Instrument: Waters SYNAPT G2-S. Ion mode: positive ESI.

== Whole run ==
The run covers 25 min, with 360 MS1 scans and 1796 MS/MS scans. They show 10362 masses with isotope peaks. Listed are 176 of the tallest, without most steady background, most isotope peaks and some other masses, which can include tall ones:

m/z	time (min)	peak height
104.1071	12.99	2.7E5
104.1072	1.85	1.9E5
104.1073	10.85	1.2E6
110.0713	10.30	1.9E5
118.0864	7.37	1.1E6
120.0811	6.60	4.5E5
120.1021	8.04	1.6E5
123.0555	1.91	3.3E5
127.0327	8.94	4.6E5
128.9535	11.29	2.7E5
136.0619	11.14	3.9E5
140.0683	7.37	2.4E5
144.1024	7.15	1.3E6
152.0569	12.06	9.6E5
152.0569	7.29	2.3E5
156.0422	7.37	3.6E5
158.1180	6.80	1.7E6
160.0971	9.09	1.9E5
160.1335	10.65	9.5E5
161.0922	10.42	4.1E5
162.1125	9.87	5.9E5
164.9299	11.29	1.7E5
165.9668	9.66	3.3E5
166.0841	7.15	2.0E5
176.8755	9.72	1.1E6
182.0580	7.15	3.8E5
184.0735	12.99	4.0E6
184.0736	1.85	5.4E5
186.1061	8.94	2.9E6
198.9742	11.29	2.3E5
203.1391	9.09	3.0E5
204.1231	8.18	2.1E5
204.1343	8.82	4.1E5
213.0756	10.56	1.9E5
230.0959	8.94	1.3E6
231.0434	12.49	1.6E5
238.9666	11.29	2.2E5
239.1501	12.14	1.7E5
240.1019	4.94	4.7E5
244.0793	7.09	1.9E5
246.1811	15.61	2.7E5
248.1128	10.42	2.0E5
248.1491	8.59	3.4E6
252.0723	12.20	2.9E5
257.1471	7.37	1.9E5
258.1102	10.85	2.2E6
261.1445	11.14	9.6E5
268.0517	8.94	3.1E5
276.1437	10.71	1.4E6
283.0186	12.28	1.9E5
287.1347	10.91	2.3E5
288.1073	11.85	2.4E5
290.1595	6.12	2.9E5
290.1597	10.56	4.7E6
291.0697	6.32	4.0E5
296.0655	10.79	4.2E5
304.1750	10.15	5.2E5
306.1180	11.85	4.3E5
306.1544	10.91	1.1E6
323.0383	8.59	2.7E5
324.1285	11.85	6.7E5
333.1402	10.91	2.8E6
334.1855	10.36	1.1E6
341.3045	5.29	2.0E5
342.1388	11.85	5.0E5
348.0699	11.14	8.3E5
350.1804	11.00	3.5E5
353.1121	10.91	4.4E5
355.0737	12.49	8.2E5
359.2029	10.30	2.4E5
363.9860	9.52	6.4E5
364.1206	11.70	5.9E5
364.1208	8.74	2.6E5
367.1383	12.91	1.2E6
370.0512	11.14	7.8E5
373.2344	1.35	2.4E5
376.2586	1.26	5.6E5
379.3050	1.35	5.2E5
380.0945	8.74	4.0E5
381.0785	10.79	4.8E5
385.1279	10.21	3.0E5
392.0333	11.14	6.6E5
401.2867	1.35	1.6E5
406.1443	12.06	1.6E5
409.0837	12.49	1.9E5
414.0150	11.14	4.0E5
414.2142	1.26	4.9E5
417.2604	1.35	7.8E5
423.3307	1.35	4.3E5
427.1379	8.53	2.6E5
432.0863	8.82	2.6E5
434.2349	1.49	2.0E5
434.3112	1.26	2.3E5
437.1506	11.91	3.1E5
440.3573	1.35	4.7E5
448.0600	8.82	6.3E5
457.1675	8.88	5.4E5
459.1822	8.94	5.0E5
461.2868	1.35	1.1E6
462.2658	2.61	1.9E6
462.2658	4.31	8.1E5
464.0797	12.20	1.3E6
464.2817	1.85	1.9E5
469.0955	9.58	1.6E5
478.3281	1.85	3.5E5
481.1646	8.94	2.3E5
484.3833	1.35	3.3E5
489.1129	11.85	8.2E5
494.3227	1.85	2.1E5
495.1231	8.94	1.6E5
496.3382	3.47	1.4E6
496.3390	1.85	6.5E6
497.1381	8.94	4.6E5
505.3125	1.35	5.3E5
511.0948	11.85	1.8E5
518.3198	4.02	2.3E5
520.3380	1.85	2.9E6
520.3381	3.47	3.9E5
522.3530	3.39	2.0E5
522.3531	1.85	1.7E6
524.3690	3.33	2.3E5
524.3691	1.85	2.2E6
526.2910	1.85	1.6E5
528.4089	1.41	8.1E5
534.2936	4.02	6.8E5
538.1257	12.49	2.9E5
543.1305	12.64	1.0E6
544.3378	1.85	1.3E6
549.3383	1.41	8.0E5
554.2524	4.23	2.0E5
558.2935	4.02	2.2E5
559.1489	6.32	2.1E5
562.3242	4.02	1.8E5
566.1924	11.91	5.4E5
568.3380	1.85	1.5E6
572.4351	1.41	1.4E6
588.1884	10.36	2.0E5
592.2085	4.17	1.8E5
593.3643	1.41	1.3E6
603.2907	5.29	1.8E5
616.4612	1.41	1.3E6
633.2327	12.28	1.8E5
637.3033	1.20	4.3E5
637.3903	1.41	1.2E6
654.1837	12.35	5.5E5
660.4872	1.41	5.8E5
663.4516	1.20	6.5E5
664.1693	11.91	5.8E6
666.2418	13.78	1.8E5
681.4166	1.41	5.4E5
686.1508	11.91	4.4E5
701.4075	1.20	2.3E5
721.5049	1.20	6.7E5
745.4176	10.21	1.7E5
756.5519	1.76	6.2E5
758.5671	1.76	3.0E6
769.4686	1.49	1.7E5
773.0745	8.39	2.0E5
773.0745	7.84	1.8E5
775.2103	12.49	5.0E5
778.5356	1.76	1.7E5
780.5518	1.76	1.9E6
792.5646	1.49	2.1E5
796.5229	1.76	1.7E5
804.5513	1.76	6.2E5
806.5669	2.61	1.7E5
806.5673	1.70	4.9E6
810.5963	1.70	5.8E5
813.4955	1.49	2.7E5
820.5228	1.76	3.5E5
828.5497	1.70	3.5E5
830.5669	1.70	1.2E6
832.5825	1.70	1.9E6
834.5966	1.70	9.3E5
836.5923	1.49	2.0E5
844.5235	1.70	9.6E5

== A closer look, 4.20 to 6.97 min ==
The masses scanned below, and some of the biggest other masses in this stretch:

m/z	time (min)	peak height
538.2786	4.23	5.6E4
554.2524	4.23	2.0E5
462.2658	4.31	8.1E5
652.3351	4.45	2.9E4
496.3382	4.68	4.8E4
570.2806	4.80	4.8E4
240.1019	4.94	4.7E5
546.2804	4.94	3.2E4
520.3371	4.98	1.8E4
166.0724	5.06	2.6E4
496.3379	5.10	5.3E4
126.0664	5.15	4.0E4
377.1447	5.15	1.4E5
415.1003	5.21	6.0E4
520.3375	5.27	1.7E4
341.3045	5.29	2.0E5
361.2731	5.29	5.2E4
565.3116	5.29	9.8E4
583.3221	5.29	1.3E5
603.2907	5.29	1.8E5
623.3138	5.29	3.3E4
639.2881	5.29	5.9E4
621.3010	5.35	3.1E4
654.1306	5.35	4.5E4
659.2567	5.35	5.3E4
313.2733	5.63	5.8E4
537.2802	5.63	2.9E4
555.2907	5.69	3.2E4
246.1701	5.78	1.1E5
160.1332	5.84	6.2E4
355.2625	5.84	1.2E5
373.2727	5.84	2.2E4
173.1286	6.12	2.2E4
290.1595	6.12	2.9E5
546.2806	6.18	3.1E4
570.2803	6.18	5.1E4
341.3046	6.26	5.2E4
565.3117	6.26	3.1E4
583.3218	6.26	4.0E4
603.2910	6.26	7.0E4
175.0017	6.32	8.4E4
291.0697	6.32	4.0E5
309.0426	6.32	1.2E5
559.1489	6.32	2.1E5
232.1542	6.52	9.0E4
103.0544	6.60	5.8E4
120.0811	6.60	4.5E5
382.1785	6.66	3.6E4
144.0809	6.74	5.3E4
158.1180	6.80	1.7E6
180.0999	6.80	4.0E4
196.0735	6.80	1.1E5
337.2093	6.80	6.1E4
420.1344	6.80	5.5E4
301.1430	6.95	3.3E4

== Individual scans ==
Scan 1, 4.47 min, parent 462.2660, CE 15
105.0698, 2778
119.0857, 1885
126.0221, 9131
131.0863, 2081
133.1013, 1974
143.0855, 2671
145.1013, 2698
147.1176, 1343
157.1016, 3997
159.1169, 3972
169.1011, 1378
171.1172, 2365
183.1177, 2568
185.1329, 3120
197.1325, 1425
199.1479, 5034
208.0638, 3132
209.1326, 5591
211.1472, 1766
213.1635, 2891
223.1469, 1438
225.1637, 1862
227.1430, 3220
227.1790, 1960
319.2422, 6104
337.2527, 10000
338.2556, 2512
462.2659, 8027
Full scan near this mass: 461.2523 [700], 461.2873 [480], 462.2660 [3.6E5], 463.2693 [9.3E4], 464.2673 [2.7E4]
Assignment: Level 3: related to the [M+H-2H2O]+ ion of Taurodeoxycholic acid, CC(CCC(=O)NCCS(=O)(=O)O)C1CCC2C3CCC4CC(O)CCC4(C)C3CC(O)C12C, with -H2 (-2.0157 Da). Ion formula C26H40NO4S+. The link is tentative.
Fragment ions: 462.2659 precursor | 337.2527 C24H33O+ | 319.2422 C24H31+ | 227.1790 C17H23+ | 227.1430 C16H19O+ | 225.1637 C17H21+ | 223.1469 C17H19+ | 213.1635 C16H21+ | 211.1472 C16H19+ | 209.1326 C16H17+ | 208.0638 C7H14NO4S+ | 199.1479 C15H19+ | 197.1325 C15H17+ | 185.1329 C14H17+ | 183.1177 C14H15+ | 171.1172 C13H15+ | 159.1169 C12H15+ | 157.1016 C12H13+ | 147.1176 C11H15+ | 145.1013 C11H13+ | 143.0855 C11H11+ | 133.1013 C10H13+ | 131.0863 C10H11+ | 126.0221 C2H8NO3S+ | 119.0857 C9H11+ | 105.0698 C8H9+

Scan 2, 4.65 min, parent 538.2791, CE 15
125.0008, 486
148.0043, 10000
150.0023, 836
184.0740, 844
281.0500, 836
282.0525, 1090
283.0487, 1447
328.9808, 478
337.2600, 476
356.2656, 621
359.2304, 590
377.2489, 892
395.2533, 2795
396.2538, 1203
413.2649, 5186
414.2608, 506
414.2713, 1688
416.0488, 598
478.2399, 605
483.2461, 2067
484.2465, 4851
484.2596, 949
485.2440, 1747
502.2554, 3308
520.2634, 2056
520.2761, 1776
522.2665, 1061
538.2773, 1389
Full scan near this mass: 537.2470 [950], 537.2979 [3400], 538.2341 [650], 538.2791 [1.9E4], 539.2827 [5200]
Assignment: [M+Na]+ of C26H45NO7S. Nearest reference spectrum Taurocholic acid, CC(CCC(O)=NCCS(=O)(=O)O)C1CCC2C3C(O)CC4CC(O)CCC4(C)C3CC(O)C12C; the fit is partial, so an isomer is as likely. (Lipids and lipid-like molecules > Steroids and steroid derivatives).
Fragment ions: 538.2773 precursor | 413.2649 C24H38NaO4+

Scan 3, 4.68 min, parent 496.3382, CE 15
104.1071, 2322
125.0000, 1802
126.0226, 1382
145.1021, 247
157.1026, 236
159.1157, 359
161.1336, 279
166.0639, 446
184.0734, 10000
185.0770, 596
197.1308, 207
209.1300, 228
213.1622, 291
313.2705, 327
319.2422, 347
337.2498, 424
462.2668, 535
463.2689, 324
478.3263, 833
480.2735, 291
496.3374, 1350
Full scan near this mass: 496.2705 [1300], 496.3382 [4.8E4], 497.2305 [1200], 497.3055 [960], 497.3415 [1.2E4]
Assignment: Level 3: LPC 16:0 | C24H50NO7P | [M+H]+. Branching and the place of the chain on the backbone are not determined.
Fragment ions: 496.3374 precursor | 478.3263 C24H49NO6P+ loss of H2O | 337.2498 C17H38O4P+ | 184.0734 C5H15NO4P+ | 166.0639 C5H13NO3P+ | 125.0000 C2H6O4P+ | 104.1071 C5H14NO+

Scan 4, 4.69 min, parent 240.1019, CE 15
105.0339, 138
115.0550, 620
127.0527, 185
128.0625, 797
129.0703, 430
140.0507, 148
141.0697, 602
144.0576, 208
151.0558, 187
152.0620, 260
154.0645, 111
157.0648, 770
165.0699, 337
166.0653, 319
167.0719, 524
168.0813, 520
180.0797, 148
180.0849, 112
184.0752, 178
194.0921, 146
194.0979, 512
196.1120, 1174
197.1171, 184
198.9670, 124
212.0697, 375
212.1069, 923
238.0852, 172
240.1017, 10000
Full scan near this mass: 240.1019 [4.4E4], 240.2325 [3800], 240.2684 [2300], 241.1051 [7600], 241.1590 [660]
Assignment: Best ion formula, uncertain: C15H14NO2+. Estimated probability 0.69.
Fragment ions: 240.1017 precursor | 212.1069 C14H14NO+ loss of CO | 212.0697 C13H10NO2+ loss of C2H4 | 196.1120 C14H14N+ loss of CO2 | 194.0979 C14H12N+ loss of CH2O2 | 184.0752 C12H10NO+ loss of C3H4O | 180.0797 C13H10N+ loss of C2H4O2 | 168.0813 C12H10N+ loss of C3H4O2 | 166.0653 C12H8N+ loss of C3H6O2 | 165.0699 C13H9+ loss of C2H5NO2 | 157.0648 C11H9O+ loss of C4H5NO | 154.0645 C11H8N+ loss of C4H6O2 | 152.0620 C12H8+• | 144.0576 C10H8O+• | 141.0697 C11H9+ loss of C4H5NO2 | 140.0507 C10H6N+ | 129.0703 C10H9+ | 128.0625 C10H8+• | 115.0550 C9H7+ | 105.0339 C7H5O+

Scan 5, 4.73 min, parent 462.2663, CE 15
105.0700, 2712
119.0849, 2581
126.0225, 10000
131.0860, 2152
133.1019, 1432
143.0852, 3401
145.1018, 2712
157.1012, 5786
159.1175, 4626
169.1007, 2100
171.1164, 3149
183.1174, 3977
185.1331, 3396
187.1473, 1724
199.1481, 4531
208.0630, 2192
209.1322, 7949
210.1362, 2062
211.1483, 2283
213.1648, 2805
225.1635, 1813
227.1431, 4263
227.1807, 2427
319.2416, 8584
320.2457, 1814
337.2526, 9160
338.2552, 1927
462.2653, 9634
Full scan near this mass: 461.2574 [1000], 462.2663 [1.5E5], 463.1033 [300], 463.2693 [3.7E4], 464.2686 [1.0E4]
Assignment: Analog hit: Taurodeoxycholic acid | CC(CCC(=O)NCCS(=O)(=O)O)C1CCC2C3CCC4CC(O)CCC4(C)C3CC(O)C12C | [M+H-2H2O]+ | delta -2.0157 | -H2. That gives C26H40NO4S+. The link is tentative.
Fragment ions: 462.2653 precursor | 337.2526 C24H33O+ | 319.2416 C24H31+ | 227.1807 C17H23+ | 227.1431 C16H19O+ | 225.1635 C17H21+ | 213.1648 C16H21+ | 211.1483 C16H19+ | 209.1322 C16H17+ | 208.0630 C7H14NO4S+ | 199.1481 C15H19+ | 187.1473 C14H19+ | 185.1331 C14H17+ | 183.1174 C14H15+ | 171.1164 C13H15+ | 159.1175 C12H15+ | 157.1012 C12H13+ | 145.1018 C11H13+ | 143.0852 C11H11+ | 133.1019 C10H13+ | 131.0860 C10H11+ | 126.0225 C2H8NO3S+ | 119.0849 C9H11+ | 105.0700 C8H9+

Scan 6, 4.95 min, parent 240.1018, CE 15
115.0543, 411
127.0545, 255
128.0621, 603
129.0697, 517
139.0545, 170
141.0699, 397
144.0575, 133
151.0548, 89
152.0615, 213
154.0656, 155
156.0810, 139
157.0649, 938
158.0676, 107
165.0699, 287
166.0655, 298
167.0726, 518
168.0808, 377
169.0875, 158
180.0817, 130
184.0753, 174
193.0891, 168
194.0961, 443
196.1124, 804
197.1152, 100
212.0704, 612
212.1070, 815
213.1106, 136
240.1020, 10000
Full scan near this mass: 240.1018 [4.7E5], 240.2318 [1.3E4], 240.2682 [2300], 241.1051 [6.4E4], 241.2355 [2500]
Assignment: Ion formula C15H14NO2+; adduct and structure open. Estimated probability 0.99.
Fragment ions: 240.1020 precursor | 212.1070 C14H14NO+ loss of CO | 212.0704 C13H10NO2+ loss of C2H4 | 196.1124 C14H14N+ loss of CO2 | 194.0961 C14H12N+ loss of CH2O2 | 193.0891 C14H11N+• | 184.0753 C12H10NO+ loss of C3H4O | 180.0817 C13H10N+ loss of C2H4O2 | 168.0808 C12H10N+ loss of C3H4O2 | 167.0726 C12H9N+• | 166.0655 C12H8N+ loss of C3H6O2 | 165.0699 C13H9+ loss of C2H5NO2 | 157.0649 C11H9O+ loss of C4H5NO | 156.0810 C11H10N+ loss of C4H4O2 | 154.0656 C11H8N+ loss of C4H6O2 | 152.0615 C12H8+• | 151.0548 C12H7+ loss of C3H7NO2 | 144.0575 C10H8O+• | 141.0699 C11H9+ loss of C4H5NO2 | 139.0545 C11H7+ | 129.0697 C10H9+ | 128.0621 C10H8+• | 127.0545 C10H7+ | 115.0543 C9H7+

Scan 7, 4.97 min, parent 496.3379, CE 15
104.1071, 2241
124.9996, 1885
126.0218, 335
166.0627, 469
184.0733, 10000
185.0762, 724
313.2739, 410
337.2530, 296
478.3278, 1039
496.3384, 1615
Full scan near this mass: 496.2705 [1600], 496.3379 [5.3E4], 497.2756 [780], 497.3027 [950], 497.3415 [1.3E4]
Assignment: Lipid: LPC 16:0 (C24H50NO7P, [M+H]+). Branching and the place of the chain on the backbone are not determined.
Fragment ions: 496.3384 precursor | 478.3278 C24H49NO6P+ loss of H2O | 313.2739 C19H37O3+ | 184.0733 C5H15NO4P+ | 166.0627 C5H13NO3P+ | 124.9996 C2H6O4P+ | 104.1071 C5H14NO+

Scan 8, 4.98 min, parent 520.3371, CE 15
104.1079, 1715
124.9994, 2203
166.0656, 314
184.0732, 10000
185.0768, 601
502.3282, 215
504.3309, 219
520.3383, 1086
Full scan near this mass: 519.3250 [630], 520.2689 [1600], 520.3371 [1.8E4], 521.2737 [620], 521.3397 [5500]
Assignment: Level 3: LPC 18:2 | C26H50NO7P | [M+H]+. The chain is known only by its carbons and double bonds.
Fragment ions: 520.3383 precursor | 184.0732 C5H15NO4P+ | 124.9994 C2H6O4P+ | 104.1079 C5H14NO+

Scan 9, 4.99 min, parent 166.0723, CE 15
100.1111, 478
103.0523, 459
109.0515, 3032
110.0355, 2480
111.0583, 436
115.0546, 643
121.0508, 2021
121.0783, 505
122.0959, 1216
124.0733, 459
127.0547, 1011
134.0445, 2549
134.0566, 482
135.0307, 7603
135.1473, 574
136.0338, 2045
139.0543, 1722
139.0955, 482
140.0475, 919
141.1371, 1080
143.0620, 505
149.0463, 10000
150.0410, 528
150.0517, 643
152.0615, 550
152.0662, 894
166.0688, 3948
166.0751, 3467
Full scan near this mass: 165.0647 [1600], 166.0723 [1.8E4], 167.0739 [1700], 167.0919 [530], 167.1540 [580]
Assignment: Ion C6H8N5O+, likely [M+H]+ of C6H7N5O; structure open. Estimated probability 0.94.
Structure candidates for C6H7N5O [M+H]+, most likely first: 1-Methylguanine, Cn1c(N)nc2nc[nH]c2c1=O 20% | Cn1c(=O)[nH]c2[nH]cnc2c1=N 10% | 6-(aminomethyl)-1,7-dihydropurin-2-one, NCc1[nH]c(=O)nc2nc[nH]c12 6% | O6-MeG, COc1nc(N)nc2nc[nH]c12 4% | 6-amino-1-methyl-7H-purin-2-one, Cn1c(N)c2[nH]cnc2nc1=O 3% | not listed 57%
Fragment ions: 150.0410 C5H4N5O+ loss of CH4 | 149.0463 C6H5N4O+ loss of NH3 | 135.0307 C5H3N4O+ loss of CH5N | 121.0508 C5H5N4+ loss of CH3NO | 110.0355 C4H4N3O+ loss of C2H4N2 | 109.0515 C4H5N4+ loss of C2H3NO

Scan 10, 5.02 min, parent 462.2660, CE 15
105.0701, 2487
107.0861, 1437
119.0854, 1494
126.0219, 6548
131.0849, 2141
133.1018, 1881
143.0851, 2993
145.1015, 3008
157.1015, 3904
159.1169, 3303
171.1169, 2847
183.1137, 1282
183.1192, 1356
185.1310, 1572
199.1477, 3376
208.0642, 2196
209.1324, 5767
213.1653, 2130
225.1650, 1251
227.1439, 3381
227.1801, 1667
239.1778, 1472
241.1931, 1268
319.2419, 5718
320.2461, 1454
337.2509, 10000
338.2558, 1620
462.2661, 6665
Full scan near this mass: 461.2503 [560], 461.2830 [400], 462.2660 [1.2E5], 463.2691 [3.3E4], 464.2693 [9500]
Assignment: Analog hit: Taurodeoxycholic acid | CC(CCC(=O)NCCS(=O)(=O)O)C1CCC2C3CCC4CC(O)CCC4(C)C3CC(O)C12C | [M+H-2H2O]+ | delta -2.0157 | -H2. That gives C26H40NO4S+. The formula is firmer than the structure.
Fragment ions: 462.2661 precursor | 337.2509 C24H33O+ | 319.2419 C24H31+ | 227.1801 C17H23+ | 227.1439 C16H19O+ | 225.1650 C17H21+ | 213.1653 C16H21+ | 209.1324 C16H17+ | 208.0642 C7H14NO4S+ | 199.1477 C15H19+ | 183.1192 C11H19S+ | 171.1169 C13H15+ | 159.1169 C12H15+ | 157.1015 C12H13+ | 145.1015 C11H13+ | 143.0851 C11H11+ | 133.1018 C10H13+ | 131.0849 C10H11+ | 126.0219 C2H8NO3S+ | 119.0854 C9H11+ | 107.0861 C8H11+ | 105.0701 C8H9+

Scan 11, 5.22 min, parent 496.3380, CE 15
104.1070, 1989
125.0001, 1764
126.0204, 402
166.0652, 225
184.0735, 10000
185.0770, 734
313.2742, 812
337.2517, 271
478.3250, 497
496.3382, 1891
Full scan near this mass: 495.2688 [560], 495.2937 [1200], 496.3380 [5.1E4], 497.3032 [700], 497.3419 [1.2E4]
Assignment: lysophosphatidylcholine; LPC 16:0; C24H50NO7P; [M+H]+. The spectrum gives chain length, not branching or attachment site.
Fragment ions: 496.3382 precursor | 313.2742 C19H37O3+ | 184.0735 C5H15NO4P+ | 125.0001 C2H6O4P+ | 104.1070 C5H14NO+

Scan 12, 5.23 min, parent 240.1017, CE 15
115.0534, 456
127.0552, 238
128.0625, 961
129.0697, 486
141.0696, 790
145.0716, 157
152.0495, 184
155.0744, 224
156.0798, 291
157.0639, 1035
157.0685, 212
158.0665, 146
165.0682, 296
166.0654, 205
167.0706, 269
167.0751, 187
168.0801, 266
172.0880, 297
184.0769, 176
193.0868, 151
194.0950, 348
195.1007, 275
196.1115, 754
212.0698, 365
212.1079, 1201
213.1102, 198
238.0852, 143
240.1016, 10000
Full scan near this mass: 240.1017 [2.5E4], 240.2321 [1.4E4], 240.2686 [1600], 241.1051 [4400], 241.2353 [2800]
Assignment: Ion C15H14NO2+, likely [M+H]+ of C15H13NO2; structure open. Estimated probability 0.74.
Fragment ions: 240.1016 precursor | 212.1079 C14H14NO+ loss of CO | 212.0698 C13H10NO2+ loss of C2H4 | 196.1115 C14H14N+ loss of CO2 | 184.0769 C12H10NO+ loss of C3H4O | 172.0880 C12H12O+• | 168.0801 C12H10N+ loss of C3H4O2 | 166.0654 C12H8N+ loss of C3H6O2 | 157.0639 C11H9O+ loss of C4H5NO | 156.0798 C11H10N+ loss of C4H4O2 | 152.0495 C11H6N+ loss of C4H8O2 | 141.0696 C11H9+ loss of C4H5NO2 | 129.0697 C10H9+ | 128.0625 C10H8+• | 127.0552 C10H7+ | 115.0534 C9H7+

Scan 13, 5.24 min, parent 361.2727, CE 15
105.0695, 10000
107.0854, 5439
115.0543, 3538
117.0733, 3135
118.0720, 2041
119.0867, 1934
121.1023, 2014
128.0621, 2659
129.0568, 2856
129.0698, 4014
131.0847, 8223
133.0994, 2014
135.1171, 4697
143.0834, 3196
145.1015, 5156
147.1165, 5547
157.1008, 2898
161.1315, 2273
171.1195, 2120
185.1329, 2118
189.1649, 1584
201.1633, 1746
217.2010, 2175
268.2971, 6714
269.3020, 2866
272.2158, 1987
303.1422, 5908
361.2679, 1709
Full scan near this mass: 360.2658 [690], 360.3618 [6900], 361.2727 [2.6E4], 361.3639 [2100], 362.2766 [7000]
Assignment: Ion formula C23H37O3+; adduct and structure open. Estimated probability 0.94.
Fragment ions: 272.2158 C19H28O+• | 201.1633 C15H21+ | 189.1649 C14H21+ | 185.1329 C14H17+ | 161.1315 C12H17+ | 157.1008 C12H13+ | 147.1165 C11H15+ | 145.1015 C11H13+ | 135.1171 C10H15+ | 131.0847 C10H11+ | 129.0698 C10H9+ | 128.0621 C10H8+• | 121.1023 C9H13+ | 119.0867 C9H11+ | 115.0543 C9H7+ | 107.0854 C8H11+ | 105.0695 C8H9+

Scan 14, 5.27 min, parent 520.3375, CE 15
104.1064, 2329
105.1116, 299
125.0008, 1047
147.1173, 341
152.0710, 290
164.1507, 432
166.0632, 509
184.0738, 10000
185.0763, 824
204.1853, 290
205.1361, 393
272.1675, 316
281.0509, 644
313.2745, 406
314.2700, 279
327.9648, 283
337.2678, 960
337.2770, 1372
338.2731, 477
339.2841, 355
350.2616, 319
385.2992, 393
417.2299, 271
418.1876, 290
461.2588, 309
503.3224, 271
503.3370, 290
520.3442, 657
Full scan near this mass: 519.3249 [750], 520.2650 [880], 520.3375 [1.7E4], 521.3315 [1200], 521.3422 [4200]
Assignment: lysophosphatidylcholine; LPC 18:2; C26H50NO7P; [M+H]+.
Fragment ions: 520.3442 precursor | 337.2770 C24H35N+• | 313.2745 C19H37O3+ | 184.0738 C5H15NO4P+ | 166.0632 C5H13NO3P+ | 125.0008 C2H6O4P+ | 104.1064 C5H14NO+

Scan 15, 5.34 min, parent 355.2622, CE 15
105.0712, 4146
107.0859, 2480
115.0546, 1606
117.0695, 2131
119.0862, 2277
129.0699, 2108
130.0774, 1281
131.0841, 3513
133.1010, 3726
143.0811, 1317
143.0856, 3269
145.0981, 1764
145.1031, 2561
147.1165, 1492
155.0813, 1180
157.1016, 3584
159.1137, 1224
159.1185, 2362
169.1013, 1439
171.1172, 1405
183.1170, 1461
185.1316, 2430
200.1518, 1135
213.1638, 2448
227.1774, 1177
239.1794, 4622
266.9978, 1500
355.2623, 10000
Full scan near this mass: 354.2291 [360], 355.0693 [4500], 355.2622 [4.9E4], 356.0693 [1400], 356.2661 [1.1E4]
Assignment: Ion formula C24H35O2+; adduct and structure open. Estimated probability 1.00.
Fragment ions: 355.2623 precursor | 239.1794 C18H23+ | 213.1638 C16H21+ | 185.1316 C14H17+ | 183.1170 C14H15+ | 171.1172 C13H15+ | 169.1013 C13H13+ | 157.1016 C12H13+ | 147.1165 C11H15+ | 143.0856 C11H11+ | 133.1010 C10H13+ | 130.0774 C10H10+• | 129.0699 C10H9+ | 119.0862 C9H11+ | 117.0695 C9H9+ | 115.0546 C9H7+ | 107.0859 C8H11+ | 105.0712 C8H9+

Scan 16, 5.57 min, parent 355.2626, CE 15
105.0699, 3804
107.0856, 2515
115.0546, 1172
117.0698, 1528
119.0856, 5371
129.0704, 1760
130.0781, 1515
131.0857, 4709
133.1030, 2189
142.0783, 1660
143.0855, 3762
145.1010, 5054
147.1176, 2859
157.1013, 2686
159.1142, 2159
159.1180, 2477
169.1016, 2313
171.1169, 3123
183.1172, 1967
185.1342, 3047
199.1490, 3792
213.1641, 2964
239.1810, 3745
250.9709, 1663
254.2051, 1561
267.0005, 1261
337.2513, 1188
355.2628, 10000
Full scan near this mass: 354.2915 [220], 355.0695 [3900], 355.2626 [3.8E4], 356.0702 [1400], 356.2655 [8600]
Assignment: Ion formula C24H35O2+; adduct and structure open. Estimated probability 1.00.
Fragment ions: 355.2628 precursor | 337.2513 C24H33O+ loss of H2O | 239.1810 C18H23+ | 213.1641 C16H21+ | 199.1490 C15H19+ | 183.1172 C14H15+ | 171.1169 C13H15+ | 169.1016 C13H13+ | 159.1180 C12H15+ | 157.1013 C12H13+ | 147.1176 C11H15+ | 145.1010 C11H13+ | 143.0855 C11H11+ | 142.0783 C11H10+• | 131.0857 C10H11+ | 130.0781 C10H10+• | 129.0704 C10H9+ | 119.0856 C9H11+ | 117.0698 C9H9+ | 115.0546 C9H7+ | 107.0856 C8H11+ | 105.0699 C8H9+

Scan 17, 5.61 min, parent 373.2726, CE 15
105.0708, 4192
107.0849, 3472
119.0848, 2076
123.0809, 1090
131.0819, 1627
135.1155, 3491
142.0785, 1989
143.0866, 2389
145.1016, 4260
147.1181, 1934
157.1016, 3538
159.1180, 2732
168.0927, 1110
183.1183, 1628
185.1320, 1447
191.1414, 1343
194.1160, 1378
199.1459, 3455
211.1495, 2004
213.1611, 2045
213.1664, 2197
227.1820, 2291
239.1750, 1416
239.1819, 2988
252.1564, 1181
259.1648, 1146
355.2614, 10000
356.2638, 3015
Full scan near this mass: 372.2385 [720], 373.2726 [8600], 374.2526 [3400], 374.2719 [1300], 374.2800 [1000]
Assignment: Ion formula C24H37O3+; adduct and structure open. Estimated probability 1.00. Likely class: Steroids and steroid derivatives.
Fragment ions: 355.2614 C24H35O2+ loss of H2O | 211.1495 C16H19+ | 185.1320 C14H17+ | 183.1183 C14H15+ | 168.0927 C13H12+• | 159.1180 C12H15+ | 157.1016 C12H13+ | 147.1181 C11H15+ | 145.1016 C11H13+ | 143.0866 C11H11+ | 142.0785 C11H10+• | 123.0809 C8H11O+ | 119.0848 C9H11+ | 107.0849 C8H11+ | 105.0708 C8H9+

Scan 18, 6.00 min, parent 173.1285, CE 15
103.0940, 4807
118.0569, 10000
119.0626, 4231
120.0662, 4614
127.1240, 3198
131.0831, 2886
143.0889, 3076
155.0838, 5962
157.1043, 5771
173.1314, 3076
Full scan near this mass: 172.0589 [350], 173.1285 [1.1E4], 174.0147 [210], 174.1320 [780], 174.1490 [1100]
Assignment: Best ion formula, uncertain: C8H17N2O2+. This scan alone may not settle the call. Some main peaks are unassigned, so the spectrum may be mixed.

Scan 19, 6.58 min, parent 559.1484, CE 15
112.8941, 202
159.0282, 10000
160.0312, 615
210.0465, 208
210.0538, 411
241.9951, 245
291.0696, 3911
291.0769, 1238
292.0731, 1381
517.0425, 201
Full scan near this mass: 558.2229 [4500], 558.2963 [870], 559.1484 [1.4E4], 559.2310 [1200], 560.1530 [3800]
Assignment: Ion formula C20H24N8NaO10+; adduct and structure open. Estimated probability 0.99. Likely class: Purine nucleosides.

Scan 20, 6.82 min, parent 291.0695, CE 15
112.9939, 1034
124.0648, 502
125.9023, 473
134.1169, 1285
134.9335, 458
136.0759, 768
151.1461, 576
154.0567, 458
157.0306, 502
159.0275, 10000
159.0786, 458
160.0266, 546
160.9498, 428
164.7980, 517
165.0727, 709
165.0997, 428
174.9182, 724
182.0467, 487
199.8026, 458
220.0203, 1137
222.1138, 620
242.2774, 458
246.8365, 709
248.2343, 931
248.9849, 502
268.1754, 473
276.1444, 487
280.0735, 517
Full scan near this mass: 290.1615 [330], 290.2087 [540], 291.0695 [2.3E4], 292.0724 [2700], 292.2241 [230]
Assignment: This mass peaks at the same time as that of scan 19, which has this ion among its fragments, so it may be a piece formed before the scan. Without that clue: Likely Inosine, O=c1nc[nH]c2c1ncn2C1OC(CO)C(O)C1O (C10H12N4O5, [M+Na]+). This scan alone may not settle the call. Estimated probability 0.87.
Structure candidates for C10H12N4O5 [M+Na]+, most likely first: Inosine, O=c1nc[nH]c2c1ncn2C1OC(CO)C(O)C1O 87% | not listed 13%
Fragment ions: 159.0275 C5H4N4NaO+ | 136.0759 C8H10NO+

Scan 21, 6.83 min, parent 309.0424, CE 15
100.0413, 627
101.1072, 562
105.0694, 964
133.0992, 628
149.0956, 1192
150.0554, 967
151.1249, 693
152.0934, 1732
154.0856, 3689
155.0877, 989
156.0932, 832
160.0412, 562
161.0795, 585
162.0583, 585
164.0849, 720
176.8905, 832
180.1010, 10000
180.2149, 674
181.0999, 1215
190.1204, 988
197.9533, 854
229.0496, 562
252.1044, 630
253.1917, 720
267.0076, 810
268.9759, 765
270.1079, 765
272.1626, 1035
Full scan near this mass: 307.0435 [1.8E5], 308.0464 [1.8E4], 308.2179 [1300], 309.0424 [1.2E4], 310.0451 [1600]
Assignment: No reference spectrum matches. No confident formula. By mass alone: 105.0694 C8H9+, 101.1072 C5H13N2+.

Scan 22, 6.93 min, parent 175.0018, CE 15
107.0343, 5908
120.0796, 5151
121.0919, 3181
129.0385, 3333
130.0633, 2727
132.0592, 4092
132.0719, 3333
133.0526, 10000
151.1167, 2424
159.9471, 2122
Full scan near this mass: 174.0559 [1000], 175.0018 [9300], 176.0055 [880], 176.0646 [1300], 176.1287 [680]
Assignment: Best ion formula, uncertain: C5H4KN4O+. This ion alone may not settle the call. Some main peaks are unassigned, so the spectrum may be mixed.

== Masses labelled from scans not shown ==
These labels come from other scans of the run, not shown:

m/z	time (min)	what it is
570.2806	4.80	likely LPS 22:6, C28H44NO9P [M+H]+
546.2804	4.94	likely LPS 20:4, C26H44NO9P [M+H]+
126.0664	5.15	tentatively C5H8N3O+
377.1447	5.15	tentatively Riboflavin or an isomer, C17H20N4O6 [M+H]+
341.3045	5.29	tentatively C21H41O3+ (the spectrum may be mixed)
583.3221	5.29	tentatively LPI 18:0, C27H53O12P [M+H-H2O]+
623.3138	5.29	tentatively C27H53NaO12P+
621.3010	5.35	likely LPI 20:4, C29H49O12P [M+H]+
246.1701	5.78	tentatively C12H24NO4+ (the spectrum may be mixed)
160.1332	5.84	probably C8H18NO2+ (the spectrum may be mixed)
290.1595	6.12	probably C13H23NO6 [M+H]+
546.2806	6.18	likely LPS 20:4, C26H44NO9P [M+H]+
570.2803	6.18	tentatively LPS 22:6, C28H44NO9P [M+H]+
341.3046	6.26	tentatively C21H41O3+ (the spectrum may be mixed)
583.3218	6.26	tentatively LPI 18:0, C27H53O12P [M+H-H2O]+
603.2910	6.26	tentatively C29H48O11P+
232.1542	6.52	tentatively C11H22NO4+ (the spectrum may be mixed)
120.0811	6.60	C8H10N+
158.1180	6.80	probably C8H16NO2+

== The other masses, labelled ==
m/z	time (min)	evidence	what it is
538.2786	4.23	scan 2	tentatively Taurocholic acid or an isomer, C26H45NO7S [M+Na]+
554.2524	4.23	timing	probably [M+K]+ of the molecule that gives 538.2786 (tentatively Taurocholic acid or an isomer)
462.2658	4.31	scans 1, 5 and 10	C26H40NO4S+
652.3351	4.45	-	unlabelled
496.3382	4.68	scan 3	LPC 16:0, C24H50NO7P [M+H]+
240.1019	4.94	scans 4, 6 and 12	probably C15H13NO2 [M+H]+
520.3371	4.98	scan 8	LPC 18:2, C26H50NO7P [M+H]+
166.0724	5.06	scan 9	probably C6H7N5O [M+H]+
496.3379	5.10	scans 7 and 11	LPC 16:0, C24H50NO7P [M+H]+
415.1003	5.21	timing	probably [M+K]+ of the molecule that gives 377.1447 (tentatively Riboflavin or an isomer)
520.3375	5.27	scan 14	LPC 18:2, C26H50NO7P [M+H]+
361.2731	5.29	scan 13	C23H37O3+
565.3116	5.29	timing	probably [M+H-2H2O]+ of the molecule that gives 583.3221 (tentatively LPI 18:0)
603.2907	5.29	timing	probably [M+H-H2O]+ of the molecule that gives 621.3010 (likely LPI 20:4)
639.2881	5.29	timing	probably [M+K]+ of the molecule that gives 583.3221 (tentatively LPI 18:0)
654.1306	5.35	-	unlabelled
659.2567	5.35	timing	probably [M+K]+ of the molecule that gives 621.3010 (likely LPI 20:4)
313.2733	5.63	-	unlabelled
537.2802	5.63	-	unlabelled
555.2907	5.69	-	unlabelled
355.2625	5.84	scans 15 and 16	C24H35O2+
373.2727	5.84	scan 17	C24H37O3+
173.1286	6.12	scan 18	tentatively C8H17N2O2+ (the spectrum may be mixed)
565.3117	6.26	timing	probably [M+H-2H2O]+ of the molecule that gives 583.3218 (tentatively LPI 18:0)
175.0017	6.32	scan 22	tentatively C5H4KN4O+ (the spectrum may be mixed)
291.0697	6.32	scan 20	likely Inosine, C10H12N4O5 [M+Na]+
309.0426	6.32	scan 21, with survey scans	probably an isotope peak of 307.0437
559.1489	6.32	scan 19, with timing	probably [2M+Na]+ of the molecule that gives 291.0697 (likely Inosine)
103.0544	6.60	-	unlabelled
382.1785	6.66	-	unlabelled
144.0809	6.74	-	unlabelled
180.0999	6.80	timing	probably [M+Na]+ of the molecule that gives 158.1180 (C8H15NO2)
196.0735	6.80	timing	probably [M+K]+ of the molecule that gives 158.1180 (C8H15NO2)
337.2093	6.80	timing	probably [2M+Na]+ of the molecule that gives 158.1180 (C8H15NO2)
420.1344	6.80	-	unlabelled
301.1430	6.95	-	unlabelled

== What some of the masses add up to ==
- At 4.23 min, 2 masses probably come from one molecule, tentatively Taurocholic acid or an isomer (C26H45NO7S): 538.2786 [M+Na]+ and 554.2524 [M+K]+.
- At 5.15 min, 2 masses probably come from one molecule, tentatively Riboflavin or an isomer (C17H20N4O6): 377.1447 [M+H]+ and 415.1003 [M+K]+.
- At 5.29 min, 3 masses probably come from one molecule, tentatively LPI 18:0 (C27H53O12P): 583.3221 [M+H-H2O]+, 639.2881 [M+K]+ and 565.3116 [M+H-2H2O]+.
- At 5.35 min, 3 masses probably come from one molecule, likely LPI 20:4 (C29H49O12P): 621.3010 [M+H]+, 659.2567 [M+K]+ and 603.2907 [M+H-H2O]+.
- At 6.26 min, 2 masses probably come from one molecule, tentatively LPI 18:0 (C27H53O12P): 583.3218 [M+H-H2O]+ and 565.3117 [M+H-2H2O]+.
- At 6.32 min, 2 masses probably come from one molecule, likely Inosine (C10H12N4O5): 291.0697 [M+Na]+ and 559.1489 [2M+Na]+.
- At 6.80 min, 4 masses probably come from one molecule, C8H15NO2: 158.1180 [M+H]+, 180.0999 [M+Na]+, 196.0735 [M+K]+ and 337.2093 [2M+Na]+.